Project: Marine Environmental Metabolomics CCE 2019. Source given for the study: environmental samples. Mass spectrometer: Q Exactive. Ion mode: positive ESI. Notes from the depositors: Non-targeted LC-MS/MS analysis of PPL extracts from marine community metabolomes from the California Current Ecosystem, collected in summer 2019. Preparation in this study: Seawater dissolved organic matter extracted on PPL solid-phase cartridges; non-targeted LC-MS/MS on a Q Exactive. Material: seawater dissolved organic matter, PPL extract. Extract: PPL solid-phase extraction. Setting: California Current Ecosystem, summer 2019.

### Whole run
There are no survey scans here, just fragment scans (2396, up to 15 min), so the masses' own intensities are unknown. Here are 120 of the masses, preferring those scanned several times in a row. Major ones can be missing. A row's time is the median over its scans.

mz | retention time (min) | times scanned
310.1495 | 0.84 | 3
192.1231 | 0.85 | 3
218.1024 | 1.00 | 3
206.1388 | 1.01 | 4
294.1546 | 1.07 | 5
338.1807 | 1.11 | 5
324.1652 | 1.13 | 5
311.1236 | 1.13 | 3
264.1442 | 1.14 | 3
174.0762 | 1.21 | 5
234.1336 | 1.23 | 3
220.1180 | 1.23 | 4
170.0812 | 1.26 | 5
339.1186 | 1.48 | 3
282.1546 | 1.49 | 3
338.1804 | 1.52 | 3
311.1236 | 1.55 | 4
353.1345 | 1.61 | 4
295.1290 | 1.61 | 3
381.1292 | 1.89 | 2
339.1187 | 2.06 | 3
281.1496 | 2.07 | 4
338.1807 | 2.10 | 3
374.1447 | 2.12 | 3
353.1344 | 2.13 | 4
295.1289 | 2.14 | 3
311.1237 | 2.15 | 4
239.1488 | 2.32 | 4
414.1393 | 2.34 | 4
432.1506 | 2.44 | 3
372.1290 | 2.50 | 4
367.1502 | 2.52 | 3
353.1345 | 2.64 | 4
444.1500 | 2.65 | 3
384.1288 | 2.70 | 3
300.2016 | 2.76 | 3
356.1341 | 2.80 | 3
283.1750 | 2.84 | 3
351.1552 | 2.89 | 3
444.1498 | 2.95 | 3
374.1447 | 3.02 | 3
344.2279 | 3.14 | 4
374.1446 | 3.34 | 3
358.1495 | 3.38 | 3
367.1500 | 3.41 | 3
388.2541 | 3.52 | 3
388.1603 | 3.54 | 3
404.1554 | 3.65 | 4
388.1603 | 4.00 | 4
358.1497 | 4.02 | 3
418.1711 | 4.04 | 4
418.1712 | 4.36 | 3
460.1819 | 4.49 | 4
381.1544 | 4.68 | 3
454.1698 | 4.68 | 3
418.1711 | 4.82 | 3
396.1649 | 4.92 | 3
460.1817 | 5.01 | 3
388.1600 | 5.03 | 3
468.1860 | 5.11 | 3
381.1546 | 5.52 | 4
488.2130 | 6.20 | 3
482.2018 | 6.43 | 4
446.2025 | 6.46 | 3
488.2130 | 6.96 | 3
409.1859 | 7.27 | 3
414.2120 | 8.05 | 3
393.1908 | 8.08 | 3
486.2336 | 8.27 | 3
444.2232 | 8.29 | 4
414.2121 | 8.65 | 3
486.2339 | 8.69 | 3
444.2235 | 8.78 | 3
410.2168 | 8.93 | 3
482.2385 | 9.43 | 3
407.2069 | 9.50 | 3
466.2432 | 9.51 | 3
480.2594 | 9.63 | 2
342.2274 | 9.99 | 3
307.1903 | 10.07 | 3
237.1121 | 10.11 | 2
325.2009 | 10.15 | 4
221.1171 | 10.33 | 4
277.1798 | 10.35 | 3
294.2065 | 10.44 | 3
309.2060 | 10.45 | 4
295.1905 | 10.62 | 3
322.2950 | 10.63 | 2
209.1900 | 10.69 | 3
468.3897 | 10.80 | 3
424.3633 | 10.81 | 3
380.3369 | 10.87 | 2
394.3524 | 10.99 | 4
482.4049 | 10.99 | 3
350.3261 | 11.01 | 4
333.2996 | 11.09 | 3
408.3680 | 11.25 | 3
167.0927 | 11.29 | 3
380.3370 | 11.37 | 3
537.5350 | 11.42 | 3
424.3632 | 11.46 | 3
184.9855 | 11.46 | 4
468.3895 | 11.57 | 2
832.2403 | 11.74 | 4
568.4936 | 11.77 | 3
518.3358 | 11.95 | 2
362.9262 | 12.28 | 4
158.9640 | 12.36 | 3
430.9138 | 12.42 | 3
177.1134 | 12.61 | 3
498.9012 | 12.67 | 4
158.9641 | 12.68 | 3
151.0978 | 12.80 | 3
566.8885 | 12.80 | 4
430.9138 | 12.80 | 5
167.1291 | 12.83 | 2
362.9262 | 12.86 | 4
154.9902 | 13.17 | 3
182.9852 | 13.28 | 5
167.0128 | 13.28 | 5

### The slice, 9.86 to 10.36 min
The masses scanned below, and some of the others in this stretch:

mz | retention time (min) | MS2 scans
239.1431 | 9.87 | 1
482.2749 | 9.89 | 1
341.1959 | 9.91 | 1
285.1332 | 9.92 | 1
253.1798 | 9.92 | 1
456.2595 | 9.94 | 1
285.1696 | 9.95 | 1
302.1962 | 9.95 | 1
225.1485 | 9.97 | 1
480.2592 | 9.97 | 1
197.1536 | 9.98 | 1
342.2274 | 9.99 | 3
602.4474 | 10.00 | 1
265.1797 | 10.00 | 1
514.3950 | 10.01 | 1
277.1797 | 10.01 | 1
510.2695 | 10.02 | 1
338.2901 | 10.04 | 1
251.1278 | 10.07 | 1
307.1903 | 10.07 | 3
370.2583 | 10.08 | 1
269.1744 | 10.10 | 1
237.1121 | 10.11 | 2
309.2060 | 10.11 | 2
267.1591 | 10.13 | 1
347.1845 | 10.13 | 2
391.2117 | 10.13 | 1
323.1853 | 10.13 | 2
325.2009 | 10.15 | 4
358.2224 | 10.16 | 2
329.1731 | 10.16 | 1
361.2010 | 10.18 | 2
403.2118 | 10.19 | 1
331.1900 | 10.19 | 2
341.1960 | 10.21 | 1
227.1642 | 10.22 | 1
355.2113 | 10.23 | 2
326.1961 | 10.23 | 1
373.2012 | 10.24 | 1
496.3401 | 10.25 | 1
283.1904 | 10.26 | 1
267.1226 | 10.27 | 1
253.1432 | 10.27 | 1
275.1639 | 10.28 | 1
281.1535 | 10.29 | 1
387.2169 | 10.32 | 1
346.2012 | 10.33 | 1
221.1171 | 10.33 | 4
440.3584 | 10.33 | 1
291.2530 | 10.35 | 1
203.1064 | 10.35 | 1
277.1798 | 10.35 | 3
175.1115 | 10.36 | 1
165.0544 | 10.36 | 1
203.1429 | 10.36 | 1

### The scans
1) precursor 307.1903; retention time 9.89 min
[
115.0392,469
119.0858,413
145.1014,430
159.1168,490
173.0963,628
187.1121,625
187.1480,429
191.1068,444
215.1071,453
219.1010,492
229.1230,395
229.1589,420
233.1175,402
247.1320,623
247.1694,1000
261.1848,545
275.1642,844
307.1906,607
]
Composition C18H27O4+; not identified further. Another ion of the same compound would help confirm this. Confidence 0.98.
Assigned peaks: 307.1906 C18H27O4+ (precursor); 275.1642 C17H23O3+ loss of CH4O; 247.1694 C16H23O2+ loss of C2H4O2; 233.1175 C14H17O3+ loss of C4H10O; 229.1589 C16H21O+ loss of C2H6O3; 229.1230 C15H17O2+; 191.1068 C12H15O2+; 187.1480 C14H19+; 187.1121 C13H15O+; 173.0963 C12H13O+; 159.1168 C12H15+; 145.1014 C11H13+; 119.0858 C9H11+; 115.0392 C5H7O3+

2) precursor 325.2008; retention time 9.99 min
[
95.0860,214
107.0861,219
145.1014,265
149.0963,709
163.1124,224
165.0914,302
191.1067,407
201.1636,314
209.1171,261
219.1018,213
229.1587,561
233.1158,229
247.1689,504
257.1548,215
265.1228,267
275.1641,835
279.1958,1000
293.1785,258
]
Ion C18H29O5+, likely [M+H]+ of C18H28O5; structure open. Confidence 0.89.
Assigned peaks: 279.1958 C17H27O3+ loss of CH2O2; 275.1641 C17H23O3+; 257.1548 C17H21O2+; 229.1587 C16H21O+; 209.1171 C12H17O3+; 201.1636 C15H21+; 191.1067 C12H15O2+; 165.0914 C10H13O2+; 163.1124 C11H15O+; 149.0963 C10H13O+; 145.1014 C11H13+; 107.0861 C8H11+; 95.0860 C7H11+

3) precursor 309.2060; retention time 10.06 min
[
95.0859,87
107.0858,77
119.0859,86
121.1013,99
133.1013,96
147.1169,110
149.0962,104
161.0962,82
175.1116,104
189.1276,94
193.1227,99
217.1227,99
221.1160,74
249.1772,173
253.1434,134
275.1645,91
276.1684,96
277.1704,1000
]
Composition C18H29O4+; not identified further. Some main peaks are unassigned, so the spectrum may be mixed.

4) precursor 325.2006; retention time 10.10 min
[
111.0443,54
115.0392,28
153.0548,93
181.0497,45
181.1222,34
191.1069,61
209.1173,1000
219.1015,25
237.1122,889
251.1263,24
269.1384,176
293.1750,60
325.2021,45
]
Ion C18H29O5+, likely [M+H]+ of C18H28O5; structure open. Confidence 0.84.
Assigned peaks: 325.2021 C18H29O5+ (precursor); 293.1750 C17H25O4+ loss of CH4O; 269.1384 C14H21O5+ loss of C4H8; 237.1122 C13H17O4+ loss of C5H12O; 209.1173 C12H17O3+; 191.1069 C12H15O2+; 181.0497 C9H9O4+; 153.0548 C8H9O3+; 111.0443 C6H7O2+

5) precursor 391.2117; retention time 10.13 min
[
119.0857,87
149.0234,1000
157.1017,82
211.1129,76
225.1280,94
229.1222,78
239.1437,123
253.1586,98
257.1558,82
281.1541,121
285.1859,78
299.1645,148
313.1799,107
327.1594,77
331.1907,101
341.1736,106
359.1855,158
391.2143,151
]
Ion C22H31O6+, likely [M+H]+ of C22H30O6; structure open. Confidence 0.85.
Assigned peaks: 391.2143 C22H31O6+ (precursor); 359.1855 C21H27O5+ loss of CH4O; 331.1907 C20H27O4+ loss of C2H4O2; 327.1594 C20H23O4+; 313.1799 C20H25O3+ loss of C2H6O3; 299.1645 C19H23O3+ loss of C3H8O3; 285.1859 C19H25O2+; 281.1541 C19H21O2+; 253.1586 C18H21O+; 239.1437 C17H19O+; 229.1222 C15H17O2+; 225.1280 C16H17O+; 211.1129 C15H15O+; 157.1017 C12H13+; 149.0234 C8H5O3+; 119.0857 C9H11+

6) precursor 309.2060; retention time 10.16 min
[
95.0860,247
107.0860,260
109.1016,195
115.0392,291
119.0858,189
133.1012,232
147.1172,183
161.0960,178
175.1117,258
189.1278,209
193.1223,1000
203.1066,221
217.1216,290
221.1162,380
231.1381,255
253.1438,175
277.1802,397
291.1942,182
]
Composition C18H29O4+; not identified further. Confidence 0.99.
Assigned peaks: 277.1802 C17H25O3+ loss of CH4O; 253.1438 C14H21O4+ loss of C4H8; 231.1381 C15H19O2+; 193.1223 C12H17O2+; 189.1278 C13H17O+; 175.1117 C12H15O+; 161.0960 C11H13O+; 147.1172 C11H15+; 133.1012 C10H13+; 119.0858 C9H11+; 115.0392 C5H7O3+; 109.1016 C8H13+; 107.0860 C8H11+; 95.0860 C7H11+

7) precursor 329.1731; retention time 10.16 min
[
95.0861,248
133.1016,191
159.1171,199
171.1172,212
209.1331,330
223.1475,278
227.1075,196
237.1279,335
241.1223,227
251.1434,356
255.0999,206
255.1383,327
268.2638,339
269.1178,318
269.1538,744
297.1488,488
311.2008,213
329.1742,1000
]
Composition C20H25O4+; not identified further. Confidence 1.00.
Assigned peaks: 329.1742 C20H25O4+ (precursor); 297.1488 C19H21O3+ loss of CH4O; 269.1538 C18H21O2+ loss of C2H4O2; 269.1178 C17H17O3+ loss of C3H8O; 255.1383 C17H19O2+ loss of C3H6O2; 251.1434 C18H19O+ loss of C2H6O3; 241.1223 C16H17O2+ loss of C4H8O2; 237.1279 C17H17O+ loss of C3H8O3; 227.1075 C15H15O2+; 209.1331 C16H17+; 171.1172 C13H15+; 159.1171 C12H15+; 133.1016 C10H13+; 95.0861 C7H11+

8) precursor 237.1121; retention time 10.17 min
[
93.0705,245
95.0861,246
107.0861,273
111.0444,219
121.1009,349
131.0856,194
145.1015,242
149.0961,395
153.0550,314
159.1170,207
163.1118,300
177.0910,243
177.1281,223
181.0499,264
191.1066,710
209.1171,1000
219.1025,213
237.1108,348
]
Composition C13H17O4+; not identified further. Confidence 0.99.
Assigned peaks: 237.1108 C13H17O4+ (precursor); 219.1025 C13H15O3+ loss of H2O; 209.1171 C12H17O3+ loss of CO; 191.1066 C12H15O2+ loss of CH2O2; 181.0499 C9H9O4+ loss of C4H8; 177.0910 C11H13O2+ loss of C2H4O2; 163.1118 C11H15O+ loss of C2H2O3; 159.1170 C12H15+ loss of CH2O4; 153.0550 C8H9O3+ loss of C5H8O; 149.0961 C10H13O+ loss of C3H4O3; 145.1015 C11H13+ loss of C2H4O4; 131.0856 C10H11+; 121.1009 C9H13+; 111.0444 C6H7O2+; 107.0861 C8H11+; 95.0861 C7H11+; 93.0705 C7H9+

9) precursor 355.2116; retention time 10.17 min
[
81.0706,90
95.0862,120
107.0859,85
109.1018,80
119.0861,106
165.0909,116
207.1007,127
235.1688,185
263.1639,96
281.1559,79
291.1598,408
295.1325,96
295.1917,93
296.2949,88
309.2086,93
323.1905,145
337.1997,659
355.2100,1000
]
Neutral losses: C2H4O2 to 295.1917. Low-mass fragments fit 119.0861 C9H11+, 109.1018 C8H13+, 107.0859 C8H11+, 95.0862 C7H11+, 81.0706 C6H9+.

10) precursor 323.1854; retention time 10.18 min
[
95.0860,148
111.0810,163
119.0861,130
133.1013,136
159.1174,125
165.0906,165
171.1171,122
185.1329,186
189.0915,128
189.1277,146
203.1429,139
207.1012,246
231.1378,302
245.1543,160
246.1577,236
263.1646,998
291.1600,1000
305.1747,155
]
Ion C18H27O5+, likely [M+H]+ of C18H26O5; structure open. Confidence 0.89.
Assigned peaks: 305.1747 C18H25O4+ loss of H2O; 291.1600 C17H23O4+ loss of CH4O; 263.1646 C16H23O3+ loss of C2H4O2; 245.1543 C16H21O2+ loss of C2H6O3; 231.1378 C15H19O2+ loss of C3H8O3; 203.1429 C14H19O+; 189.1277 C13H17O+; 189.0915 C12H13O2+; 185.1329 C14H17+; 171.1171 C13H15+; 159.1174 C12H15+; 133.1013 C10H13+; 119.0861 C9H11+; 111.0810 C7H11O+; 95.0860 C7H11+

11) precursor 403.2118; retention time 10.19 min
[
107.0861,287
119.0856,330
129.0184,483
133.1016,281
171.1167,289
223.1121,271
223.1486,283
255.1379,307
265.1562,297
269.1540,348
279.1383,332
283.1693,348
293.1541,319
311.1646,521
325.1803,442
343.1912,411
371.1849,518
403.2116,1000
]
Composition C23H31O6+; not identified further. Confidence 0.98.
Assigned peaks: 403.2116 C23H31O6+ (precursor); 343.1912 C21H27O4+ loss of C2H4O2; 325.1803 C21H25O3+ loss of C2H6O3; 311.1646 C20H23O3+ loss of C3H8O3; 293.1541 C20H21O2+; 283.1693 C19H23O2+; 269.1540 C18H21O2+; 255.1379 C17H19O2+; 223.1486 C17H19+; 223.1121 C16H15O+; 171.1167 C13H15+; 133.1016 C10H13+; 129.0184 C5H5O4+; 119.0856 C9H11+; 107.0861 C8H11+

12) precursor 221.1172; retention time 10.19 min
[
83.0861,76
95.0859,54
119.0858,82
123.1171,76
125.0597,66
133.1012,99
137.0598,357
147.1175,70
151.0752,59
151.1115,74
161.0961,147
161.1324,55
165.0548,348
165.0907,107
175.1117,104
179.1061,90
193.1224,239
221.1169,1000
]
Composition C13H17O3+; not identified further. Confidence 1.00.
Assigned peaks: 221.1169 C13H17O3+ (precursor); 193.1224 C12H17O2+ loss of CO; 175.1117 C12H15O+ loss of CH2O2; 165.0907 C10H13O2+ loss of C3H4O; 165.0548 C9H9O3+ loss of C4H8; 161.0961 C11H13O+ loss of C2H4O2; 151.1115 C10H15O+ loss of C3H2O2; 151.0752 C9H11O2+ loss of C4H6O; 147.1175 C11H15+ loss of C2H2O3; 137.0598 C8H9O2+ loss of C5H8O; 133.1012 C10H13+ loss of C3H4O3; 125.0597 C7H9O2+ loss of C6H8O; 123.1171 C9H15+ loss of C4H2O3; 119.0858 C9H11+; 95.0859 C7H11+; 83.0861 C6H11+

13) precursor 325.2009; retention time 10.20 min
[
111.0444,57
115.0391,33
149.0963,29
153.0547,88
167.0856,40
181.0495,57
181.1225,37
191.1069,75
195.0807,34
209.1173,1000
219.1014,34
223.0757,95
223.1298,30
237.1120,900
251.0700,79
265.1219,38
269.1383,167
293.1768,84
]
Ion C18H29O5+, likely [M+H]+ of C18H28O5; structure open. Confidence 0.82.
Assigned peaks: 293.1768 C17H25O4+ loss of CH4O; 269.1383 C14H21O5+ loss of C4H8; 237.1120 C13H17O4+ loss of C5H12O; 209.1173 C12H17O3+; 191.1069 C12H15O2+; 181.0495 C9H9O4+; 167.0856 C13H11+; 153.0547 C8H9O3+; 111.0444 C6H7O2+

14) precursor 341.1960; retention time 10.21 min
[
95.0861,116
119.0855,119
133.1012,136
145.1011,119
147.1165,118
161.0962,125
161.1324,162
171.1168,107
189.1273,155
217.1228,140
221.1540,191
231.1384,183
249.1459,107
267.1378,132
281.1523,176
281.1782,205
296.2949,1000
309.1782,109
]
Ion formula probably C18H29O6+.

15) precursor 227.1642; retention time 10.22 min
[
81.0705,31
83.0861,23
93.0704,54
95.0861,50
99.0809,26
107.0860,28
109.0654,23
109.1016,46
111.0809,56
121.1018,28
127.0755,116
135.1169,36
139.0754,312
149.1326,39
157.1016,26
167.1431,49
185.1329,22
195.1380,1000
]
Ion C13H23O3+, likely [M+H]+ of C13H22O3; structure open. Confidence 0.96.
Ranked candidates for C13H22O3 [M+H]+: Methyl dihydrojasmonate, CCCCCC1C(=O)CCC1CC(=O)OC, p=40%; methyl 2-hexyl-3-oxocyclopentane-1-carboxylate, CCCCCCC1C(=O)CCC1C(=O)OC, p=5%; not listed, p=55%
Assigned peaks: 195.1380 C12H19O2+ loss of CH4O; 167.1431 C11H19O+ loss of C2H4O2; 139.0754 C8H11O2+ loss of C5H12O; 127.0755 C7H11O2+; 111.0809 C7H11O+; 109.1016 C8H13+; 95.0861 C7H11+; 93.0704 C7H9+

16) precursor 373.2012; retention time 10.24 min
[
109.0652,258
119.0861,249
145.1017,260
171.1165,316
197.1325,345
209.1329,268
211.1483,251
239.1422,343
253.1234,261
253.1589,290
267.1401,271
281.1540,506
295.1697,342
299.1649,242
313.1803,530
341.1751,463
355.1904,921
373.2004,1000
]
Composition C22H29O5+; not identified further. Confidence 1.00.
Assigned peaks: 373.2004 C22H29O5+ (precursor); 355.1904 C22H27O4+ loss of H2O; 341.1751 C21H25O4+ loss of CH4O; 313.1803 C20H25O3+ loss of C2H4O2; 299.1649 C19H23O3+ loss of C3H6O2; 295.1697 C20H23O2+ loss of C2H6O3; 281.1540 C19H21O2+ loss of C3H8O3; 253.1589 C18H21O+; 253.1234 C17H17O2+; 211.1483 C16H19+; 209.1329 C16H17+; 197.1325 C15H17+; 171.1165 C13H15+; 145.1017 C11H13+; 119.0861 C9H11+; 109.0652 C7H9O+

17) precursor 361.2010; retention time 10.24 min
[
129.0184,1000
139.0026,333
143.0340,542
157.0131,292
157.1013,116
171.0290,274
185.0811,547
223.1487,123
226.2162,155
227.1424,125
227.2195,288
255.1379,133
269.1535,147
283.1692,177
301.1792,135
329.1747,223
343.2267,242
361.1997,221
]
Ion formula probably C21H29O5+. Confidence 0.75.
Assigned peaks: 361.1997 C21H29O5+ (precursor); 329.1747 C20H25O4+ loss of CH4O; 283.1692 C19H23O2+ loss of C2H6O3; 223.1487 C17H19+; 185.0811 C9H13O4+; 171.0290 C7H7O5+; 157.1013 C12H13+; 157.0131 C6H5O5+; 143.0340 C6H7O4+; 129.0184 C5H5O4+

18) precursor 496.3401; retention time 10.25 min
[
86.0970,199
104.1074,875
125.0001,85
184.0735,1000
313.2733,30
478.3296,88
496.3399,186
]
Lipid: LPC 16:0 (C24H50NO7P, [M+H]+). Branching and the place of the chain on the backbone are not determined.
Assigned peaks: 496.3399 C24H51NO7P+ (precursor); 478.3296 C24H49NO6P+ loss of H2O; 184.0735 C5H15NO4P+; 125.0001 C2H6O4P+; 104.1074 C5H14NO+; 86.0970 C5H12N+

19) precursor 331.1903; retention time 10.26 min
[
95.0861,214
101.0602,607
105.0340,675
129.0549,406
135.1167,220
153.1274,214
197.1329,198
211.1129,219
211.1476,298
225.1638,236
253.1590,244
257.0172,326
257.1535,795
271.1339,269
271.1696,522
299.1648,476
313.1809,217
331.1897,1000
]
Composition C20H27O4+; not identified further. Confidence 1.00.
Assigned peaks: 331.1897 C20H27O4+ (precursor); 313.1809 C20H25O3+ loss of H2O; 299.1648 C19H23O3+ loss of CH4O; 271.1696 C18H23O2+ loss of C2H4O2; 271.1339 C17H19O3+ loss of C3H8O; 253.1590 C18H21O+ loss of C2H6O3; 225.1638 C17H21+; 211.1129 C15H15O+; 197.1329 C15H17+; 153.1274 C10H17O+; 135.1167 C10H15+; 129.0549 C6H9O3+; 105.0340 C7H5O+; 101.0602 C5H9O2+; 95.0861 C7H11+

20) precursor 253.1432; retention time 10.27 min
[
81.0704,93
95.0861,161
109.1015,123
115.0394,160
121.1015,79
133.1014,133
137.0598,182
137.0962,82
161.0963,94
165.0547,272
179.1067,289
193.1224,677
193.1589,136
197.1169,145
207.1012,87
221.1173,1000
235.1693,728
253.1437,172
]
Composition C14H21O4+; not identified further. Confidence 0.99.
Assigned peaks: 253.1437 C14H21O4+ (precursor); 221.1173 C13H17O3+ loss of CH4O; 193.1224 C12H17O2+ loss of C2H4O2; 179.1067 C11H15O2+ loss of C3H6O2; 165.0547 C9H9O3+ loss of C5H12O; 161.0963 C11H13O+ loss of C3H8O3; 137.0962 C9H13O+; 137.0598 C8H9O2+; 133.1014 C10H13+; 121.1015 C9H13+; 115.0394 C5H7O3+; 109.1015 C8H13+; 95.0861 C7H11+; 81.0704 C6H9+

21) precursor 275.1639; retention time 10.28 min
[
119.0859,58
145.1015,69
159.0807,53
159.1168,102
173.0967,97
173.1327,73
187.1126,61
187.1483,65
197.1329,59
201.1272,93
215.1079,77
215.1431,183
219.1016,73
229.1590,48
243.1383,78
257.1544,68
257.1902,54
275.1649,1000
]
Composition C17H23O3+; not identified further. Confidence 1.00.
Assigned peaks: 275.1649 C17H23O3+ (precursor); 257.1544 C17H21O2+ loss of H2O; 243.1383 C16H19O2+ loss of CH4O; 229.1590 C16H21O+ loss of CH2O2; 219.1016 C13H15O3+ loss of C4H8; 215.1431 C15H19O+ loss of C2H4O2; 215.1079 C14H15O2+ loss of C3H8O; 201.1272 C14H17O+ loss of C3H6O2; 197.1329 C15H17+ loss of C2H6O3; 187.1483 C14H19+ loss of C3H4O3; 187.1126 C13H15O+ loss of C4H8O2; 173.1327 C13H17+; 173.0967 C12H13O+; 159.1168 C12H15+; 159.0807 C11H11O+; 145.1015 C11H13+; 119.0859 C9H11+

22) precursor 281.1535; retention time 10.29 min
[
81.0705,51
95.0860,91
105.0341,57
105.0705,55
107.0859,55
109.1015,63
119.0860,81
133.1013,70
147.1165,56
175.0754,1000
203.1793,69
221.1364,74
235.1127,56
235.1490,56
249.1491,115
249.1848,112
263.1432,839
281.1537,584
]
Composition C19H21O2+; not identified further. Confidence 0.99.
Assigned peaks: 281.1537 C19H21O2+ (precursor); 263.1432 C19H19O+ loss of H2O; 235.1490 C18H19+ loss of CH2O2; 235.1127 C17H15O+ loss of C2H6O; 175.0754 C11H11O2+; 147.1165 C11H15+; 133.1013 C10H13+; 119.0860 C9H11+; 109.1015 C8H13+; 107.0859 C8H11+; 105.0705 C8H9+; 105.0341 C7H5O+; 95.0860 C7H11+; 81.0705 C6H9+

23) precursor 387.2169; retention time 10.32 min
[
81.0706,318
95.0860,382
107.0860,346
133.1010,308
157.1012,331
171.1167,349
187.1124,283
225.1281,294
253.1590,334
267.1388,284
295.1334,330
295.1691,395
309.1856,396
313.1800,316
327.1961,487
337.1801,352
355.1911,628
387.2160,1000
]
Composition C23H31O5+; not identified further. Confidence 1.00.
Assigned peaks: 387.2160 C23H31O5+ (precursor); 355.1911 C22H27O4+ loss of CH4O; 337.1801 C22H25O3+; 327.1961 C21H27O3+ loss of C2H4O2; 313.1800 C20H25O3+ loss of C3H6O2; 309.1856 C21H25O2+ loss of C2H6O3; 267.1388 C18H19O2+; 253.1590 C18H21O+; 225.1281 C16H17O+; 187.1124 C13H15O+; 171.1167 C13H15+; 157.1012 C12H13+; 133.1010 C10H13+; 107.0860 C8H11+; 95.0860 C7H11+; 81.0706 C6H9+

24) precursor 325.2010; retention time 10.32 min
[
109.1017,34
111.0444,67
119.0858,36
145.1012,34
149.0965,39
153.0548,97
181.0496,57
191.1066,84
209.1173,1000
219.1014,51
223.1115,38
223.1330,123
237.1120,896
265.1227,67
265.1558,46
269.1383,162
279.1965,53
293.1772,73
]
Ion C18H29O5+, likely [M+H]+ of C18H28O5; structure open. Confidence 0.81.
Assigned peaks: 279.1965 C17H27O3+ loss of CH2O2; 269.1383 C14H21O5+ loss of C4H8; 223.1330 C13H19O3+; 209.1173 C12H17O3+; 191.1066 C12H15O2+; 181.0496 C9H9O4+; 153.0548 C8H9O3+; 111.0444 C6H7O2+

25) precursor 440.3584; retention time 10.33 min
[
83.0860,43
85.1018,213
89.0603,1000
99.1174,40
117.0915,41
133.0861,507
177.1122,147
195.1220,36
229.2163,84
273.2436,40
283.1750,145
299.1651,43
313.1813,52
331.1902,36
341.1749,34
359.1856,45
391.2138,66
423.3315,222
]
Ion C22H50NO7+, likely [M+NH4]+ of C22H46O7; structure open. Confidence 0.97. Class: Organooxygen compounds.
Ranked candidates for C22H46O7 [M+NH4]+: CCCCCCCCCCOCCOCCOCCOCCOCCOCCO, p=44%; CC(C)CCCCCCCOCCOCCOCCOCCOCCOCCO, p=5%; not listed, p=51%
Assigned peaks: 229.2163 C14H29O2+; 177.1122 C8H17O4+; 133.0861 C6H13O3+; 117.0915 C6H13O2+; 89.0603 C4H9O2+; 85.1018 C6H13+; 83.0860 C6H11+

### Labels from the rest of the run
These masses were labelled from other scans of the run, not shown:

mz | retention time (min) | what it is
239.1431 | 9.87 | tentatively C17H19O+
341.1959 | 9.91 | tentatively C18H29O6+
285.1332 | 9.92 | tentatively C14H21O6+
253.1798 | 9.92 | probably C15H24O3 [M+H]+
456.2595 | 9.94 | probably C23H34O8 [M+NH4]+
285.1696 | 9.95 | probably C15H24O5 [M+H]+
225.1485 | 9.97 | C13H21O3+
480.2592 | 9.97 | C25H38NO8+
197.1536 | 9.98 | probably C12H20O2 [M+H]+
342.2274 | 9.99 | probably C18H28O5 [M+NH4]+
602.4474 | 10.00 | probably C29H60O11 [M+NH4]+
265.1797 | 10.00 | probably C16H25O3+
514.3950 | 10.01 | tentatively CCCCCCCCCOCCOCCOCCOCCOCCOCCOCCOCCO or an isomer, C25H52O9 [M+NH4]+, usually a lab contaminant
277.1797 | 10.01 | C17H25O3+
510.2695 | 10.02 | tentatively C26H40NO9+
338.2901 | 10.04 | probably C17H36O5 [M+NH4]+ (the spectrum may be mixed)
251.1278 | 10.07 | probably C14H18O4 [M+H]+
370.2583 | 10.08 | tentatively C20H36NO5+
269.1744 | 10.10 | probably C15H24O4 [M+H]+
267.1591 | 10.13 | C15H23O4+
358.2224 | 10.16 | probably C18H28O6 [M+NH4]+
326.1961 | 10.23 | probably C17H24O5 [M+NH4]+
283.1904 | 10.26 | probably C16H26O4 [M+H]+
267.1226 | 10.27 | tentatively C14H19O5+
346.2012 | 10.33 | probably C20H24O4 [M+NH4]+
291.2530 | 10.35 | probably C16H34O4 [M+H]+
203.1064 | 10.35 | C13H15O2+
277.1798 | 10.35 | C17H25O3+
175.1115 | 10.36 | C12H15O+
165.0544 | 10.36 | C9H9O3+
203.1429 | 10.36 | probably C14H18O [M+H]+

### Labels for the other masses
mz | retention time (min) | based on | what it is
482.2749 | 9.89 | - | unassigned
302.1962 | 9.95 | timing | probably [M+NH4]+ of the molecule that gives 285.1696 (C15H24O5)
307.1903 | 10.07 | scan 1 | probably C18H27O4+
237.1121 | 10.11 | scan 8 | C13H17O4+
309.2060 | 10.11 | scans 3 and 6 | probably C18H29O4+ (the spectrum may be mixed)
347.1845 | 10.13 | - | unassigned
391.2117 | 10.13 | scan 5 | probably C22H30O6 [M+H]+
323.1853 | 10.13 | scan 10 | probably C18H26O5 [M+H]+
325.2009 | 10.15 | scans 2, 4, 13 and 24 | probably C18H28O5 [M+H]+
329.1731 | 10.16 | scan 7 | C20H25O4+
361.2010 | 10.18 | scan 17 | tentatively C21H29O5+
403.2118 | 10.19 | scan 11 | C23H31O6+
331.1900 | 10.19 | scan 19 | C20H27O4+
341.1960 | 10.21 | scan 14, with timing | probably [M+H]+ of the molecule that gives 358.2224 (C18H28O6)
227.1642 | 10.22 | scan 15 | probably C13H22O3 [M+H]+
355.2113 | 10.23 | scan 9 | unassigned
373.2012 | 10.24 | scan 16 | C22H29O5+
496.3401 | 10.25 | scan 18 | LPC 16:0, C24H50NO7P [M+H]+
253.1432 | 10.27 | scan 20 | C14H21O4+
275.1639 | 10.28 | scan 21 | C17H23O3+
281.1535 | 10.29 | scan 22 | C19H21O2+
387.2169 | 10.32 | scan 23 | C23H31O5+
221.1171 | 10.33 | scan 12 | C13H17O3+
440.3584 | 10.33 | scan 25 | probably C22H46O7 [M+NH4]+

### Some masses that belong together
- At 9.95 min, 2 masses probably come from one molecule, C15H24O5: 285.1696 [M+H]+ and 302.1962 [M+NH4]+.
- At 10.16 min, 2 masses probably come from one molecule, C18H28O6: 358.2224 [M+NH4]+ and 341.1960 [M+H]+.